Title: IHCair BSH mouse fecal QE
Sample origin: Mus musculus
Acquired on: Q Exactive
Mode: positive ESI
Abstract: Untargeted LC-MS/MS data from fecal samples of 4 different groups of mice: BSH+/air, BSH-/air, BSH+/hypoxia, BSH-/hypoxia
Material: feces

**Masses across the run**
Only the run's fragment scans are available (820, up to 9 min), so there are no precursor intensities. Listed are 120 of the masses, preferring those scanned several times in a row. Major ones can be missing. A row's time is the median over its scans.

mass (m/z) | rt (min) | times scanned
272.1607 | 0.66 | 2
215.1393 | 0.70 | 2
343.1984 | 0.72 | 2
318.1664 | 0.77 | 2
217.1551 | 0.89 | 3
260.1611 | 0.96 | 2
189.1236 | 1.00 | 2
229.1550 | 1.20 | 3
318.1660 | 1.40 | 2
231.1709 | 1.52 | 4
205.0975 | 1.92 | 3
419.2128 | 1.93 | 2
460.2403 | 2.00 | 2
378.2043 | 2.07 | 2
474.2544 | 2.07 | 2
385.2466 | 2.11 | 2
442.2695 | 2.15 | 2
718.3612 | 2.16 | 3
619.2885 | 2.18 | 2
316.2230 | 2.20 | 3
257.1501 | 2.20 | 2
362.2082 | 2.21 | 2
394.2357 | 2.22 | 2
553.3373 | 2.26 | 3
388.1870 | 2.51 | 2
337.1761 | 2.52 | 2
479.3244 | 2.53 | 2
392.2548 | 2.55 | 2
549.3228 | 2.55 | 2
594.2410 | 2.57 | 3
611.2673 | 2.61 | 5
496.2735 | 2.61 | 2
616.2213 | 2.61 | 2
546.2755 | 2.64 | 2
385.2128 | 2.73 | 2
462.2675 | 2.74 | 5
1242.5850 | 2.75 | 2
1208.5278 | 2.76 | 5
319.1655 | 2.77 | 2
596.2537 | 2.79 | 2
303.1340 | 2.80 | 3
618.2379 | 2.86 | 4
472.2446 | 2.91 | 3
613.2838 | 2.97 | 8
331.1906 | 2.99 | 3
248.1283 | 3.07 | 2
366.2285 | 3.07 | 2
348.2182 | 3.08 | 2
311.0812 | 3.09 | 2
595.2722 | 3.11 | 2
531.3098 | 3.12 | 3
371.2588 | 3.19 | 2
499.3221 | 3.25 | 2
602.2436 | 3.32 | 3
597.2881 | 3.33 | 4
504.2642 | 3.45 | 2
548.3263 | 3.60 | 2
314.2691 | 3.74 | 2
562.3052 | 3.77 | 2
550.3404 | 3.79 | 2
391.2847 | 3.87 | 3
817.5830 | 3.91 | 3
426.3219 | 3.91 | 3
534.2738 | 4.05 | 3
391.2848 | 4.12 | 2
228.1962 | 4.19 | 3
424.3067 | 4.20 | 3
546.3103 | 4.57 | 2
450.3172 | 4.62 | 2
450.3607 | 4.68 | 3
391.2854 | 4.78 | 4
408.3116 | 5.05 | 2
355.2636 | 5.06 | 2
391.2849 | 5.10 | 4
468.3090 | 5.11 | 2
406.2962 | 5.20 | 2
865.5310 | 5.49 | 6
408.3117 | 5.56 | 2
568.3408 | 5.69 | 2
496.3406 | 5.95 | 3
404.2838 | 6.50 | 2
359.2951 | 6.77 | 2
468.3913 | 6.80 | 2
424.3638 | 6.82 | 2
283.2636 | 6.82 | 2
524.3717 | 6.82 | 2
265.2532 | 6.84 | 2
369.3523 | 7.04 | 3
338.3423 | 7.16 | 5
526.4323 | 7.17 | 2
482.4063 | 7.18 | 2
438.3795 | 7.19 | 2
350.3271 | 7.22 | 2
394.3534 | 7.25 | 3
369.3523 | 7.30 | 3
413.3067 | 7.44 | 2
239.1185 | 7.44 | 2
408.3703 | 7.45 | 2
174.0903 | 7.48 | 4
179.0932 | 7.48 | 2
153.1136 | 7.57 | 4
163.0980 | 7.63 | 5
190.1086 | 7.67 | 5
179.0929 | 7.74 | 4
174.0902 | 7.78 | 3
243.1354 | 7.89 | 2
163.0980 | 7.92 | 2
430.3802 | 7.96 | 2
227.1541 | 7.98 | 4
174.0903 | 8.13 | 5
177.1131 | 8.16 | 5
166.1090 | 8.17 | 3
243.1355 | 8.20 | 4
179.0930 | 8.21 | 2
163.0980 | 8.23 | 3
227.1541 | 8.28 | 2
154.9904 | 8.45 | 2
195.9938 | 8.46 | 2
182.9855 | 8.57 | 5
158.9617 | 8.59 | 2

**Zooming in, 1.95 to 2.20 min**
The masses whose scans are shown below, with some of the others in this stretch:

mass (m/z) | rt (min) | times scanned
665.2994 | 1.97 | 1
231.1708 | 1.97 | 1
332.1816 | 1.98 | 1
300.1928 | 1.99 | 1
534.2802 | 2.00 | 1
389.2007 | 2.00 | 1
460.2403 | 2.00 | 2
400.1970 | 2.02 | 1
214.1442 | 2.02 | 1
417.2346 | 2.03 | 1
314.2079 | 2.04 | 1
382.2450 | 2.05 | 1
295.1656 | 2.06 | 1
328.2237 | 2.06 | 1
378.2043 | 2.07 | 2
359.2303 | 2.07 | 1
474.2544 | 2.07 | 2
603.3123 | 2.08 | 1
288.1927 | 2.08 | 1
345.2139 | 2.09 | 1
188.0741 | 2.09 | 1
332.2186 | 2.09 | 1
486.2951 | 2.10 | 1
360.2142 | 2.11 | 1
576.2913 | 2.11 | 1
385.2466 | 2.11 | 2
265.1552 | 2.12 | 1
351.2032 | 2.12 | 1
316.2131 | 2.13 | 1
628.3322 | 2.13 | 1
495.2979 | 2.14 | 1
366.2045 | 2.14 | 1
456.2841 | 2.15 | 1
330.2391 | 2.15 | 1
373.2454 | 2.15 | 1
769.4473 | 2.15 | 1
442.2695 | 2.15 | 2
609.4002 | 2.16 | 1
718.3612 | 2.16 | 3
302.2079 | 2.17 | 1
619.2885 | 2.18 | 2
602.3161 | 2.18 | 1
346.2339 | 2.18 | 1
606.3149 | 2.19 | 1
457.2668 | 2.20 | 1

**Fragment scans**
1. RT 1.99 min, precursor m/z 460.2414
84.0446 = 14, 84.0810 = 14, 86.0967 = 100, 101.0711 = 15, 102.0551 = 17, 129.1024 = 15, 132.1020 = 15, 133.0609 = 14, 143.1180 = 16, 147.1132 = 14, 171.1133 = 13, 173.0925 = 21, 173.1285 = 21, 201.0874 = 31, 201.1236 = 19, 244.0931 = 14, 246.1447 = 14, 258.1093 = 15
Tentative composition C19H34N5O8+. This ion alone may not settle the call. (p = 0.88).
Peak formulas, by exact mass: 84.0446 C4H6NO+ | 84.0810 C5H10N+ | 86.0967 C5H12N+ | 101.0711 C4H9N2O+ | 102.0551 C4H8NO2+ | 129.1024 C6H13N2O+ | 132.1020 C6H14NO2+ | 133.0609 C4H9N2O3+ | 143.1180 C7H15N2O+ | 147.1132 C6H15N2O2+ | 171.1133 C8H15N2O2+ | 173.0925 C7H13N2O3+ | 173.1285 C8H17N2O2+ | 201.0874 C8H13N2O4+ | 201.1236 C9H17N2O3+ | 244.0931 C9H14N3O5+ | 246.1447 C10H20N3O4+ | 258.1093 C10H16N3O5+

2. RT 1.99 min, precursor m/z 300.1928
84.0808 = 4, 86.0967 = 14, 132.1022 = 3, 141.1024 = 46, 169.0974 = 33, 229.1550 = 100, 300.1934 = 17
[M+H]+ of C14H25N3O4; a weak lead is Ala-Pro-Ile, CCC(C)C(NC(=O)C1CCCN1C(=O)C(C)N)C(=O)O or something close to it. (p = 0.52).
Peak formulas, by exact mass: 84.0808 C5H10N+ | 86.0967 C5H12N+ | 141.1024 C7H13N2O+ | 169.0974 C8H13N2O2+ | 229.1550 C11H21N2O3+ | 300.1934 precursor
Ranked candidates for C14H25N3O4 [M+H]+: Ala-Pro-Ile, CCC(C)C(NC(=O)C1CCCN1C(=O)C(C)N)C(=O)O (39%) | Ala-Pro-Leu, CC(C)CC(NC(=O)C1CCCN1C(=O)C(C)N)C(=O)O (18%) | something else (43%)

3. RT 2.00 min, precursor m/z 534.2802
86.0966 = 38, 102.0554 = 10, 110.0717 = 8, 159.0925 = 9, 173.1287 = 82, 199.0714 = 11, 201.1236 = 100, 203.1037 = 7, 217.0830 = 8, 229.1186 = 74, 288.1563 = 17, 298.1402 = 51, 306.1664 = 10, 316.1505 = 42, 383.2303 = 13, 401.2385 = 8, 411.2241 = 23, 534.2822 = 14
Likely formula C22H39N5O10 ([M+H]+, ion C22H40N5O10+). A better scan would help confirm this. (p = 0.71).
Peak formulas, by exact mass: 86.0966 C5H12N+ | 102.0554 C4H8NO2+ | 110.0717 C5H8N3+ | 159.0925 C10H11N2+ | 173.1287 C8H17N2O2+ | 199.0714 C8H11N2O4+ | 201.1236 C9H17N2O3+ | 203.1037 C8H15N2O4+ | 217.0830 C8H13N2O5+ | 229.1186 C10H17N2O4+ | 288.1563 C12H22N3O5+ | 298.1402 C13H20N3O5+ | 306.1664 C12H24N3O6+ | 316.1505 C13H22N3O6+ | 383.2303 C18H31N4O5+ | 534.2822 precursor

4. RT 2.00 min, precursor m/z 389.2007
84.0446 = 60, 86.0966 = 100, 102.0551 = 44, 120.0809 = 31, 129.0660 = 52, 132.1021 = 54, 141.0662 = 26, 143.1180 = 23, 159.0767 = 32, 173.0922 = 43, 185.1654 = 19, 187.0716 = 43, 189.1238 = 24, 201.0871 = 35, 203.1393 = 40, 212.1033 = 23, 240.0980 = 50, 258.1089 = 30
Small ions: 173.0922 C7H13N2O3+, 159.0767 C6H11N2O3+, 143.1180 C7H15N2O+, 141.0662 C6H9N2O2+, 132.1021 C6H14NO2+, 129.0660 C5H9N2O2+, 120.0809 C8H10N+, 102.0551 C4H8NO2+, 86.0966 C5H12N+, 84.0446 C4H6NO+. Often a marker: 120.0809 (phenylalanine immonium), 86.0966 (leucine or isoleucine immonium), 84.0446 (glutamate or glutamine fragment); isomers are possible. Formula candidates: C14H30N4NaO7+ 0.18. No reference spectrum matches.

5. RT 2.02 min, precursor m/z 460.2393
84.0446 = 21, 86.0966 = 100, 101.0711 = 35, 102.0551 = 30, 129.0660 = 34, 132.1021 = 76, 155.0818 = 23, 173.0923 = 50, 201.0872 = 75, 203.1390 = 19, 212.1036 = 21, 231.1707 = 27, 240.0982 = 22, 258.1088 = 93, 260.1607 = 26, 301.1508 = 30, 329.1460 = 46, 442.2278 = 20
Neutral losses: H2O to 442.2278. Small ions: 173.0923 C7H13N2O3+, 155.0818 C7H11N2O2+, 132.1021 C6H14NO2+, 129.0660 C5H9N2O2+, 102.0551 C4H8NO2+, 101.0711 C4H9N2O+, 86.0966 C5H12N+, 84.0446 C4H6NO+. Often a marker: 86.0966 (leucine or isoleucine immonium), 84.0446 (glutamate or glutamine fragment); isomers are possible. No confident formula. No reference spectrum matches.

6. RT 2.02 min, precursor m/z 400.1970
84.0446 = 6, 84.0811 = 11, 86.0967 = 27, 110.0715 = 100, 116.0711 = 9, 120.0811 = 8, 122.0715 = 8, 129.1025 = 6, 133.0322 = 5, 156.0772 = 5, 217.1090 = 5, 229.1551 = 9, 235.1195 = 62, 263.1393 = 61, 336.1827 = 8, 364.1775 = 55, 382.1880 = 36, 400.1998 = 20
Small ions: 156.0772 C6H10N3O2+, 129.1025 C6H13N2O+, 122.0715 C6H8N3+, 120.0811 C8H10N+, 116.0711 C5H10NO2+, 110.0715 C5H8N3+, 86.0967 C5H12N+, 84.0811 C5H10N+, 84.0446 C4H6NO+. Often a marker: 110.0715 (histidine immonium), 86.0967 (leucine or isoleucine immonium); isomers are possible. Formula candidates: C20H26N5O4+ 0.10. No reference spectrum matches.

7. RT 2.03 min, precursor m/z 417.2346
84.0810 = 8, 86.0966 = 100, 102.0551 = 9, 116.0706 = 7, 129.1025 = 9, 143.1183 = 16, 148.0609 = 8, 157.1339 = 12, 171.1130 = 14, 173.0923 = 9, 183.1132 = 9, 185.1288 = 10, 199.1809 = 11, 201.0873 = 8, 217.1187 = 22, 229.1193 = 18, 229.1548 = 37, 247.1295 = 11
Likely formula C18H32N4O7 ([M+H]+, ion C18H33N4O7+). A better scan would help confirm this. (p = 0.81).
Peak formulas, by exact mass: 84.0810 C5H10N+ | 86.0966 C5H12N+ | 102.0551 C4H8NO2+ | 116.0706 C5H10NO2+ | 129.1025 C6H13N2O+ | 143.1183 C7H15N2O+ | 148.0609 C5H10NO4+ | 157.1339 C8H17N2O+ | 171.1130 C8H15N2O2+ | 173.0923 C7H13N2O3+ | 183.1132 C9H15N2O2+ | 185.1288 C9H17N2O2+ | 199.1809 C11H23N2O+ | 201.0873 C8H13N2O4+ | 217.1187 C9H17N2O4+ | 229.1193 C10H17N2O4+ | 229.1548 C11H21N2O3+ | 247.1295 C10H19N2O5+

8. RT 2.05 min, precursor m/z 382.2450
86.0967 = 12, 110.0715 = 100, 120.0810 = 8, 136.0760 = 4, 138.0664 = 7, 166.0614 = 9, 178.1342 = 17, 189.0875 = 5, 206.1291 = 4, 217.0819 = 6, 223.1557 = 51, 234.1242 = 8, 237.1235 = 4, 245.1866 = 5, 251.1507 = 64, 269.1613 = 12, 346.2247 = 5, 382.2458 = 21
Likely formula C18H31N5O4 ([M+H]+, ion C18H32N5O4+). (p = 0.97). Class: Polypeptides.
Peak formulas, by exact mass: 86.0967 C5H12N+ | 110.0715 C5H8N3+ | 120.0810 C8H10N+ | 136.0760 C8H10NO+ | 138.0664 C6H8N3O+ | 166.0614 C7H8N3O2+ | 178.1342 C10H16N3+ | 189.0875 C7H13N2O4+ | 223.1557 C11H19N4O+ | 234.1242 C12H16N3O2+ | 237.1235 C12H17N2O3+ | 245.1866 C12H25N2O3+ | 251.1507 C12H19N4O2+ | 269.1613 C12H21N4O3+ | 346.2247 C18H28N5O2+ | 382.2458 precursor
Ranked candidates for C18H31N5O4 [M+H]+: CC(C)CC(N)C(=O)NC(Cc1cnc[nH]1)C(=O)NC(CC(C)C)C(=O)O (15%) | CCC(C)C(NC(=O)C(Cc1cnc[nH]1)NC(=O)C(N)CC(C)C)C(=O)O (9%) | CCC(C)C(N)C(=O)NC(Cc1cnc[nH]1)C(=O)NC(CC(C)C)C(=O)O (5%) | CCC(C)C(N)C(=O)NC(Cc1cnc[nH]1)C(=O)NC(C(=O)O)C(C)CC (4%) | something else (67%)

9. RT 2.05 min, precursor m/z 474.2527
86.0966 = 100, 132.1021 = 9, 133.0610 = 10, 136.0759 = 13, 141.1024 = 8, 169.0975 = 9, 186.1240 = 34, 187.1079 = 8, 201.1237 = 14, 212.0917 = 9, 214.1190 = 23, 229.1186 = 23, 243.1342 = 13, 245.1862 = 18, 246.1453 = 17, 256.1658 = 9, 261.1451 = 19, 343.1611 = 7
Small ions: 169.0975 C8H13N2O2+, 141.1024 C7H13N2O+, 136.0759 C8H10NO+, 132.1021 C6H14NO2+, 86.0966 C5H12N+. Often a marker: 86.0966 (leucine or isoleucine immonium); isomers are possible. No confident formula. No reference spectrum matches.

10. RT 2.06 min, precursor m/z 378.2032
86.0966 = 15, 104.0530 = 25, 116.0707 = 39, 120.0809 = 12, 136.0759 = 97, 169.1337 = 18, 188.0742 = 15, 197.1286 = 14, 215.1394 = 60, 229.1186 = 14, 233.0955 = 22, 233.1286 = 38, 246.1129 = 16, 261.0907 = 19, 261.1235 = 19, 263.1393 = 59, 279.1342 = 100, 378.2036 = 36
[M+H]+ of C19H27N3O5; a weak lead is Val-Tyr-Pro, CC(C)C(N)C(=O)NC(Cc1ccc(O)cc1)C(=O)N1CCCC1C(=O)O or something close to it. A better scan would help confirm this. (p = 0.51).
Peak formulas, by exact mass: 86.0966 C5H12N+ | 116.0707 C5H10NO2+ | 120.0809 C8H10N+ | 136.0759 C8H10NO+ | 169.1337 C9H17N2O+ | 197.1286 C10H17N2O2+ | 215.1394 C10H19N2O3+ | 229.1186 C10H17N2O4+ | 233.0955 C17H13O+ | 233.1286 C13H17N2O2+ | 246.1129 C14H16NO3+ | 261.1235 C14H17N2O3+ | 263.1393 C14H19N2O3+ | 279.1342 C14H19N2O4+ | 378.2036 precursor
Ranked candidates for C19H27N3O5 [M+H]+: Val-Tyr-Pro, CC(C)C(N)C(=O)NC(Cc1ccc(O)cc1)C(=O)N1CCCC1C(=O)O (10%) | NCCCCC(=O)NC(Cc1ccc(O)cc1)C(=O)N1CCCC1C(=O)O (in silico) (9%) | Tyr-Val-Pro, CC(C)C(NC(=O)C(N)Cc1ccc(O)cc1)C(=O)N1CCCC1C(=O)O (5%) | something else (76%)

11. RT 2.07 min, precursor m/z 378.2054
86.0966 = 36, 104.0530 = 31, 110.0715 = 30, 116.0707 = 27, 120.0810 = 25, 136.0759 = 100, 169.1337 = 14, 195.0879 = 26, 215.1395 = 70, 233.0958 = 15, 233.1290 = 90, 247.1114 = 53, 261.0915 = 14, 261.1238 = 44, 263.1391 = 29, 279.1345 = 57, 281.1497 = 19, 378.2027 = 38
Small ions: 169.1337 C9H17N2O+, 136.0759 C8H10NO+, 120.0810 C8H10N+, 116.0707 C5H10NO2+, 110.0715 C5H8N3+, 86.0966 C5H12N+. Often a marker: 136.0759 (tyrosine immonium), 120.0810 (phenylalanine immonium), 110.0715 (histidine immonium); isomers are possible. No confident formula. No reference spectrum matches.

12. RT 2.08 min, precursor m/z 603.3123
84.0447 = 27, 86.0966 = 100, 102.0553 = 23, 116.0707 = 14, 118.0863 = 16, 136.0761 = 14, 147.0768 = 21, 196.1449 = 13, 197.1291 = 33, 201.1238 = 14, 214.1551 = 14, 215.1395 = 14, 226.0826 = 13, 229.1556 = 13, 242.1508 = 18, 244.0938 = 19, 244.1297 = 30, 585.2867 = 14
Small ions: 147.0768 C5H11N2O3+, 136.0761 C8H10NO+, 118.0863 C5H12NO2+, 116.0707 C5H10NO2+, 102.0553 C4H8NO2+, 86.0966 C5H12N+, 84.0447 C4H6NO+. Often a marker: 86.0966 (leucine or isoleucine immonium), 84.0447 (glutamate or glutamine fragment); isomers are possible. No confident formula. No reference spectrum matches.

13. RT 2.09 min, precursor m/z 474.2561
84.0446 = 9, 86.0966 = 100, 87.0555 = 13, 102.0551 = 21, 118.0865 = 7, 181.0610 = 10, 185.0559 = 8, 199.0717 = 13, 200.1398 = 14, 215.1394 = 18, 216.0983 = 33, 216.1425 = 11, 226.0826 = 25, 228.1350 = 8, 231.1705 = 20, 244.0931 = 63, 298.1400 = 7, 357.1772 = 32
Tentative composition C20H36N5O8+. (p = 0.69).
Peak formulas, by exact mass: 84.0446 C4H6NO+ | 86.0966 C5H12N+ | 87.0555 C3H7N2O+ | 102.0551 C4H8NO2+ | 118.0865 C5H12NO2+ | 181.0610 C8H9N2O3+ | 185.0559 C7H9N2O4+ | 199.0717 C8H11N2O4+ | 200.1398 C9H18N3O2+ | 215.1394 C10H19N2O3+ | 216.0983 C8H14N3O4+ | 226.0826 C9H12N3O4+ | 228.1350 C10H18N3O3+ | 231.1705 C11H23N2O3+ | 244.0931 C9H14N3O5+ | 298.1400 C13H20N3O5+ | 357.1772 C15H25N4O6+
Ranked candidates for C20H35N5O8 [M+H]+: CC(C)CC(NC(=O)C(CCC(=O)O)NC(=O)C(N)CC(N)=O)C(=O)NC(C(=O)O)C(C)C (in silico) (7%) | CCC(C)C(NC(=O)C(CCC(=O)O)NC(=O)C(N)CC(N)=O)C(=O)NC(C(=O)O)C(C)C (in silico) (3%) | something else (90%)

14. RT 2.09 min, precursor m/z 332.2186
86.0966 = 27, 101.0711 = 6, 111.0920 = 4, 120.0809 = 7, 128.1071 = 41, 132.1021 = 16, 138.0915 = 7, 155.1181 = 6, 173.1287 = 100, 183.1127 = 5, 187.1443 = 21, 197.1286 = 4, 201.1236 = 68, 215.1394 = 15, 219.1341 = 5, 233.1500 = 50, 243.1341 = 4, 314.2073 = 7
Likely formula C15H29N3O5 ([M+H]+, ion C15H30N3O5+). (p = 1.00). Class: Polypeptides.
Peak formulas, by exact mass: 86.0966 C5H12N+ | 101.0711 C4H9N2O+ | 111.0920 C6H11N2+ | 120.0809 C8H10N+ | 128.1071 C7H14NO+ | 132.1021 C6H14NO2+ | 138.0915 C8H12NO+ | 155.1181 C8H15N2O+ | 173.1287 C8H17N2O2+ | 183.1127 C9H15N2O2+ | 187.1443 C9H19N2O2+ | 197.1286 C10H17N2O2+ | 201.1236 C9H17N2O3+ | 215.1394 C10H19N2O3+ | 219.1341 C9H19N2O4+ | 233.1500 C10H21N2O4+ | 243.1341 C11H19N2O4+ | 314.2073 C15H28N3O4+
Ranked candidates for C15H29N3O5 [M+H]+: Val-Thr-Ile, CCC(C)C(NC(=O)C(NC(=O)C(N)C(C)C)C(C)O)C(=O)O (8%) | Val-Thr-Leu, CC(C)CC(NC(=O)C(NC(=O)C(N)C(C)C)C(C)O)C(=O)O (6%) | something else (86%)

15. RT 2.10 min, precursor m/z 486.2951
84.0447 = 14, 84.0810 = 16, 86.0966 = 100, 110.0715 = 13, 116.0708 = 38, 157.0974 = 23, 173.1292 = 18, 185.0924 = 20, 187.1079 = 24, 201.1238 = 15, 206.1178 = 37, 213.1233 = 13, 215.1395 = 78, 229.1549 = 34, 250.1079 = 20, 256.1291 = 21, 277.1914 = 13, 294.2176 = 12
Small ions: 157.0974 C7H13N2O2+, 116.0708 C5H10NO2+, 110.0715 C5H8N3+, 86.0966 C5H12N+, 84.0810 C5H10N+, 84.0447 C4H6NO+. Often a marker: 86.0966 (leucine or isoleucine immonium), 84.0810 (lysine or pipecolate immonium); isomers are possible. No confident formula. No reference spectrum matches.

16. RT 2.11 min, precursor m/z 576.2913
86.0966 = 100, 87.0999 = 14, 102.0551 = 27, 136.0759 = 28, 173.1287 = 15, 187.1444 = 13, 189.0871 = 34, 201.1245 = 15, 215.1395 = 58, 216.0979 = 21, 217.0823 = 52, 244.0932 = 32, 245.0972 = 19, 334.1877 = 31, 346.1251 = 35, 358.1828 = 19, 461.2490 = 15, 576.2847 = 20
Likely formula C24H41N5O11 ([M+H]+, ion C24H42N5O11+). A better scan would help confirm this. (p = 0.84).
Peak formulas, by exact mass: 86.0966 C5H12N+ | 102.0551 C4H8NO2+ | 136.0759 C8H10NO+ | 173.1287 C8H17N2O2+ | 187.1444 C9H19N2O2+ | 189.0871 C7H13N2O4+ | 201.1245 C9H17N2O3+ | 215.1395 C10H19N2O3+ | 216.0979 C8H14N3O4+ | 217.0823 C8H13N2O5+ | 244.0932 C9H14N3O5+ | 245.0972 C18H13O+ | 346.1251 C13H20N3O8+ | 358.1828 C12H28N3O9+ | 461.2490 C21H37N2O9+ | 576.2847 precursor

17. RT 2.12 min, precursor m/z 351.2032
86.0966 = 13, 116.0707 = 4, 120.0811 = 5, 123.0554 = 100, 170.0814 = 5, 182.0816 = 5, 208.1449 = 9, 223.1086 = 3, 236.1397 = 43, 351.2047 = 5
Likely formula C17H26N4O4 ([M+H]+, ion C17H27N4O4+). (p = 0.79). Class: Carboxylic acids and derivatives.
Peak formulas, by exact mass: 86.0966 C5H12N+ | 116.0707 C5H10NO2+ | 120.0811 C8H10N+ | 123.0554 C6H7N2O+ | 170.0814 C8H12NO3+ | 182.0816 C9H12NO3+ | 208.1449 C11H18N3O+ | 236.1397 C12H18N3O2+ | 351.2047 precursor

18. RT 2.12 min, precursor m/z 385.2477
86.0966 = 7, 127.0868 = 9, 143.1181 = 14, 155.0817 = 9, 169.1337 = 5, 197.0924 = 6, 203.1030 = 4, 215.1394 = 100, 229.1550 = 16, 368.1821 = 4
Small ions: 155.0817 C7H11N2O2+, 143.1181 C7H15N2O+, 127.0868 C6H11N2O+, 86.0966 C5H12N+. Formula candidates: C23H33N2O3+ 0.09. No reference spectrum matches.

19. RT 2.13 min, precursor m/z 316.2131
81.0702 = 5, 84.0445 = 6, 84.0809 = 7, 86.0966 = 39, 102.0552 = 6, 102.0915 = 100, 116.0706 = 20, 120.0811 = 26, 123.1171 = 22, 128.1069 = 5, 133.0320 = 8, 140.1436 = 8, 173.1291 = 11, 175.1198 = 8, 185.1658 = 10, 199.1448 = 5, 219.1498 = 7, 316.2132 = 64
Likely formula C16H29NO5 ([M+H]+, ion C16H30NO5+). A better scan would help confirm this. (p = 0.81).
Peak formulas, by exact mass: 81.0702 C6H9+ | 84.0445 C4H6NO+ | 84.0809 C5H10N+ | 86.0966 C5H12N+ | 102.0552 C4H8NO2+ | 102.0915 C5H12NO+ | 116.0706 C5H10NO2+ | 120.0811 C8H10N+ | 123.1171 C9H15+ | 128.1069 C7H14NO+ | 140.1436 C9H18N+ | 316.2132 precursor
Ranked candidates for C16H29NO5 [M+H]+: COC(=O)CCC(=O)OCCN1C(C)(C)CC(O)CC1(C)C (9%) | CC1(C)CC(OC(=O)CCCC(=O)O)CC(C)(C)N1CCO (in silico) (3%) | something else (88%)

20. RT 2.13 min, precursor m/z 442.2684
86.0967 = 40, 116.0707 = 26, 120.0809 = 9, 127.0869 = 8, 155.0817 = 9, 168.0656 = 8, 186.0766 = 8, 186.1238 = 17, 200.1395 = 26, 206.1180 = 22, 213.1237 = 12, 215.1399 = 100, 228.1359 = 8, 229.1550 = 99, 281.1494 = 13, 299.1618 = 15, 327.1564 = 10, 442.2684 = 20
Small ions: 168.0656 C8H10NO3+, 155.0817 C7H11N2O2+, 127.0869 C6H11N2O+, 120.0809 C8H10N+, 116.0707 C5H10NO2+, 86.0967 C5H12N+. Often a marker: 86.0967 (leucine or isoleucine immonium); isomers are possible. No confident formula. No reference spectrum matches.

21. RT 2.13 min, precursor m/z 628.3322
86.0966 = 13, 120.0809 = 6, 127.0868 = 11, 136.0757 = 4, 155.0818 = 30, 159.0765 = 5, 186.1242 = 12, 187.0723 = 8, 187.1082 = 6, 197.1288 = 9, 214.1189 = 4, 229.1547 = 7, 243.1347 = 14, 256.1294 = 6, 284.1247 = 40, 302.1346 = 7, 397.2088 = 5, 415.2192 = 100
Likely formula C27H45N7O10 ([M+H]+, ion C27H46N7O10+). (p = 0.88).
Peak formulas, by exact mass: 86.0966 C5H12N+ | 120.0809 C8H10N+ | 127.0868 C6H11N2O+ | 136.0757 C8H10NO+ | 155.0818 C7H11N2O2+ | 159.0765 C6H11N2O3+ | 186.1242 C8H16N3O2+ | 187.1082 C8H15N2O3+ | 197.1288 C10H17N2O2+ | 214.1189 C9H16N3O3+ | 229.1547 C11H21N2O3+ | 256.1294 C11H18N3O4+ | 302.1346 C12H20N3O6+ | 415.2192 C18H31N4O7+

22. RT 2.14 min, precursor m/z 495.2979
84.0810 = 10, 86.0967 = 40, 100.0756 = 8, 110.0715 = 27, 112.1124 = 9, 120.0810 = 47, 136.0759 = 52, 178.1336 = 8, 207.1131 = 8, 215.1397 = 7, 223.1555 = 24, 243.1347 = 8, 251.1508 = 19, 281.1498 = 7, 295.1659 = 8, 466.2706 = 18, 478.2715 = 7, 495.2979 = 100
Neutral losses: NH3 to 478.2715. Small ions: 136.0759 C8H10NO+, 120.0810 C8H10N+, 112.1124 C7H14N+, 110.0715 C5H8N3+, 100.0756 C5H10NO+, 86.0967 C5H12N+, 84.0810 C5H10N+. Often a marker: 136.0759 (tyrosine immonium), 120.0810 (phenylalanine immonium), 110.0715 (histidine immonium); isomers are possible. Formula candidates: C28H39N4O4+ 0.43. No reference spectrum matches.

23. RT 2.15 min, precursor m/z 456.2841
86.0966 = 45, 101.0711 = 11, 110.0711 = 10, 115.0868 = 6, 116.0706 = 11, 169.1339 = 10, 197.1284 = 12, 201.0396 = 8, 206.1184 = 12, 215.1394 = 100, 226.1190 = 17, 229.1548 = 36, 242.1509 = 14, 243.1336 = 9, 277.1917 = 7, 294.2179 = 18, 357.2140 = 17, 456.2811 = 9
Tentative composition C21H38N5O6+. The call may need more than this one scan. (p = 0.58).
Peak formulas, by exact mass: 86.0966 C5H12N+ | 101.0711 C4H9N2O+ | 110.0711 C5H8N3+ | 115.0868 C5H11N2O+ | 116.0706 C5H10NO2+ | 169.1339 C9H17N2O+ | 197.1284 C10H17N2O2+ | 201.0396 C8H9O6+ | 206.1184 C12H16NO2+ | 215.1394 C10H19N2O3+ | 226.1190 C10H16N3O3+ | 229.1548 C11H21N2O3+ | 242.1509 C11H20N3O3+ | 243.1336 C11H19N2O4+ | 277.1917 C16H25N2O2+ | 294.2179 C16H28N3O2+ | 357.2140 C16H29N4O5+ | 456.2811 precursor

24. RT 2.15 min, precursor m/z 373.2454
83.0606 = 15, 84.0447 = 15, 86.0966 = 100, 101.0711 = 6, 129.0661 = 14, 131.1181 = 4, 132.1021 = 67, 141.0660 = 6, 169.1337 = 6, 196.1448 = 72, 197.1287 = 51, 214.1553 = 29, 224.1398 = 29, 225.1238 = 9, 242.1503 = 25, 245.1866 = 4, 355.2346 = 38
Likely formula C17H32N4O5 ([M+H]+, ion C17H33N4O5+). (p = 0.98).
Peak formulas, by exact mass: 83.0606 C4H7N2+ | 84.0447 C4H6NO+ | 86.0966 C5H12N+ | 101.0711 C4H9N2O+ | 129.0661 C5H9N2O2+ | 131.1181 C6H15N2O+ | 132.1021 C6H14NO2+ | 141.0660 C6H9N2O2+ | 169.1337 C9H17N2O+ | 196.1448 C10H18N3O+ | 197.1287 C10H17N2O2+ | 214.1553 C10H20N3O2+ | 224.1398 C11H18N3O2+ | 225.1238 C11H17N2O3+ | 242.1503 C11H20N3O3+ | 355.2346 C17H31N4O4+
Ranked candidates for C17H32N4O5 [M+H]+: Gln-Ile-Leu, CCC(C)C(NC(=O)C(N)CCC(N)=O)C(=O)NC(CC(C)C)C(=O)O (8%) | Gln-Leu-Ile, CCC(C)C(NC(=O)C(CC(C)C)NC(=O)C(N)CCC(N)=O)C(=O)O (5%) | Gln-Leu-Leu, CC(C)CC(NC(=O)C(CC(C)C)NC(=O)C(N)CCC(N)=O)C(=O)O (5%) | something else (82%)

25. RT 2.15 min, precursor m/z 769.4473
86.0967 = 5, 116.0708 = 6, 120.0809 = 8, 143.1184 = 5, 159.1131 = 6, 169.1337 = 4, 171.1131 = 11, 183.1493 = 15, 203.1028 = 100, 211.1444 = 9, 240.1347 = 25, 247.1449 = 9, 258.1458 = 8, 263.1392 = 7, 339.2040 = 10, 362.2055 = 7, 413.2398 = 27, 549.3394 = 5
Small ions: 171.1131 C8H15N2O2+, 159.1131 C7H15N2O2+, 143.1184 C7H15N2O+, 120.0809 C8H10N+, 116.0708 C5H10NO2+, 86.0967 C5H12N+. No confident formula. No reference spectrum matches.

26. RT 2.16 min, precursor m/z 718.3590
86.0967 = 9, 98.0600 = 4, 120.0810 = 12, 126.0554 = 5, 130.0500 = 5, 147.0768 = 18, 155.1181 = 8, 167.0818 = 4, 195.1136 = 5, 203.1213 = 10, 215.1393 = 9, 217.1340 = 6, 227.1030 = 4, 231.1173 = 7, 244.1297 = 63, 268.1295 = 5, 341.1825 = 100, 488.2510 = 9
[M+H]+ of C34H51N7O8S; a weak lead is CSCCC(NC(=O)C(N)C(C)C)C(=O)NC(Cc1ccccc1)C(=O)N1CCCC1C(=O)N1CCCC1C(=O)NC(CCC(N)=O)C(=O)O or something close to it. (p = 0.55). Class: Polypeptides.
Peak formulas, by exact mass: 86.0967 C5H12N+ | 120.0810 C8H10N+ | 126.0554 C6H8NO2+ | 130.0500 C5H8NO3+ | 147.0768 C5H11N2O3+ | 155.1181 C8H15N2O+ | 167.0818 C8H11N2O2+ | 195.1136 C10H15N2O2+ | 203.1213 C9H19N2OS+ | 215.1393 C10H19N2O3+ | 217.1340 C13H17N2O+ | 227.1030 C10H15N2O4+ | 244.1297 C10H18N3O4+ | 268.1295 C12H18N3O4+ | 341.1825 C15H25N4O5+

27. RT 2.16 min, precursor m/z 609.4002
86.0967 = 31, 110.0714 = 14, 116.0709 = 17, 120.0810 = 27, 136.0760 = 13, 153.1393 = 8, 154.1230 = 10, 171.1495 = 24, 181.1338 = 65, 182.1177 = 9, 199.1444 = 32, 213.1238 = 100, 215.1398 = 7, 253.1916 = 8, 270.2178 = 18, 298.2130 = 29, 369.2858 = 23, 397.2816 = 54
Small ions: 171.1495 C9H19N2O+, 154.1230 C9H16NO+, 153.1393 C9H17N2+, 136.0760 C8H10NO+, 120.0810 C8H10N+, 116.0709 C5H10NO2+, 110.0714 C5H8N3+, 86.0967 C5H12N+. Often a marker: 120.0810 (phenylalanine immonium), 86.0967 (leucine or isoleucine immonium); isomers are possible. No confident formula. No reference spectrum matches.

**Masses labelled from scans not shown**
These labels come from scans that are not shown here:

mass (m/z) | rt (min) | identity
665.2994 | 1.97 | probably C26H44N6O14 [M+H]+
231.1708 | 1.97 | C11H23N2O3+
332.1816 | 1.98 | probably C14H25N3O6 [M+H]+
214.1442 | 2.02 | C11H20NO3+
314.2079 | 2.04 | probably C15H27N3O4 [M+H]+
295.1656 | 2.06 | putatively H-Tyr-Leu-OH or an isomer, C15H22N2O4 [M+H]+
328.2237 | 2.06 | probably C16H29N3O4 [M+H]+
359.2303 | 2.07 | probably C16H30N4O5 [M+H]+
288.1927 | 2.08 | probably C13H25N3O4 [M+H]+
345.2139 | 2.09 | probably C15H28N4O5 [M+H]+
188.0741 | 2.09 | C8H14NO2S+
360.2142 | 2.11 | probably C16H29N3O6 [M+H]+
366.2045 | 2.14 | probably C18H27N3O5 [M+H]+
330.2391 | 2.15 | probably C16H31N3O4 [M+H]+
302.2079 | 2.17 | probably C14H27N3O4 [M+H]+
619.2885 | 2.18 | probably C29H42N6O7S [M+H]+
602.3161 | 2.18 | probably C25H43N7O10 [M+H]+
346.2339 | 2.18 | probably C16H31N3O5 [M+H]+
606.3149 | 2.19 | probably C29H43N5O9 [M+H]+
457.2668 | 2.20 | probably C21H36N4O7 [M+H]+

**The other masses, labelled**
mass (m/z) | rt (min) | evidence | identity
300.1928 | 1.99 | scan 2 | tentatively Ala-Pro-Ile or an isomer, C14H25N3O4 [M+H]+
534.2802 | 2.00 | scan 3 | probably C22H39N5O10 [M+H]+
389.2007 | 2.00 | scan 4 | unknown
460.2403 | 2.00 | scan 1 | tentatively C19H34N5O8+
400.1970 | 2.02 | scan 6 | unknown
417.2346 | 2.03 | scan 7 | probably C18H32N4O7 [M+H]+
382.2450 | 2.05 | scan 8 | probably C18H31N5O4 [M+H]+
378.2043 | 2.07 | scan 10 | tentatively Val-Tyr-Pro or an isomer, C19H27N3O5 [M+H]+
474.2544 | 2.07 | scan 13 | tentatively C20H36N5O8+
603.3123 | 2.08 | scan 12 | unknown
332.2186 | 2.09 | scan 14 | probably C15H29N3O5 [M+H]+
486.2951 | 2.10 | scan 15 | unknown
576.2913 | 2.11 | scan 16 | probably C24H41N5O11 [M+H]+
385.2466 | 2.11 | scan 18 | unknown
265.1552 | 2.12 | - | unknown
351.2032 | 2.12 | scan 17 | probably C17H26N4O4 [M+H]+
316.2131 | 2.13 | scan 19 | probably C16H29NO5 [M+H]+
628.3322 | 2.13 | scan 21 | probably C27H45N7O10 [M+H]+
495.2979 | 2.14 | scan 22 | unknown
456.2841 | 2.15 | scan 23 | tentatively C21H38N5O6+
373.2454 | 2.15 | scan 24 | probably C17H32N4O5 [M+H]+
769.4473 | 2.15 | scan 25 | unknown
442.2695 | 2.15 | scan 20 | unknown
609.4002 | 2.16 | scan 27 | unknown
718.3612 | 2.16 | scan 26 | tentatively CSCCC(NC(=O)C(N)C(C)C)C(=O)NC(Cc1ccccc1)C(=O)N1CCCC1C(=O)N1CCCC1C(=O)NC(CCC(N)=O)C(=O)O or an isomer, C34H51N7O8S [M+H]+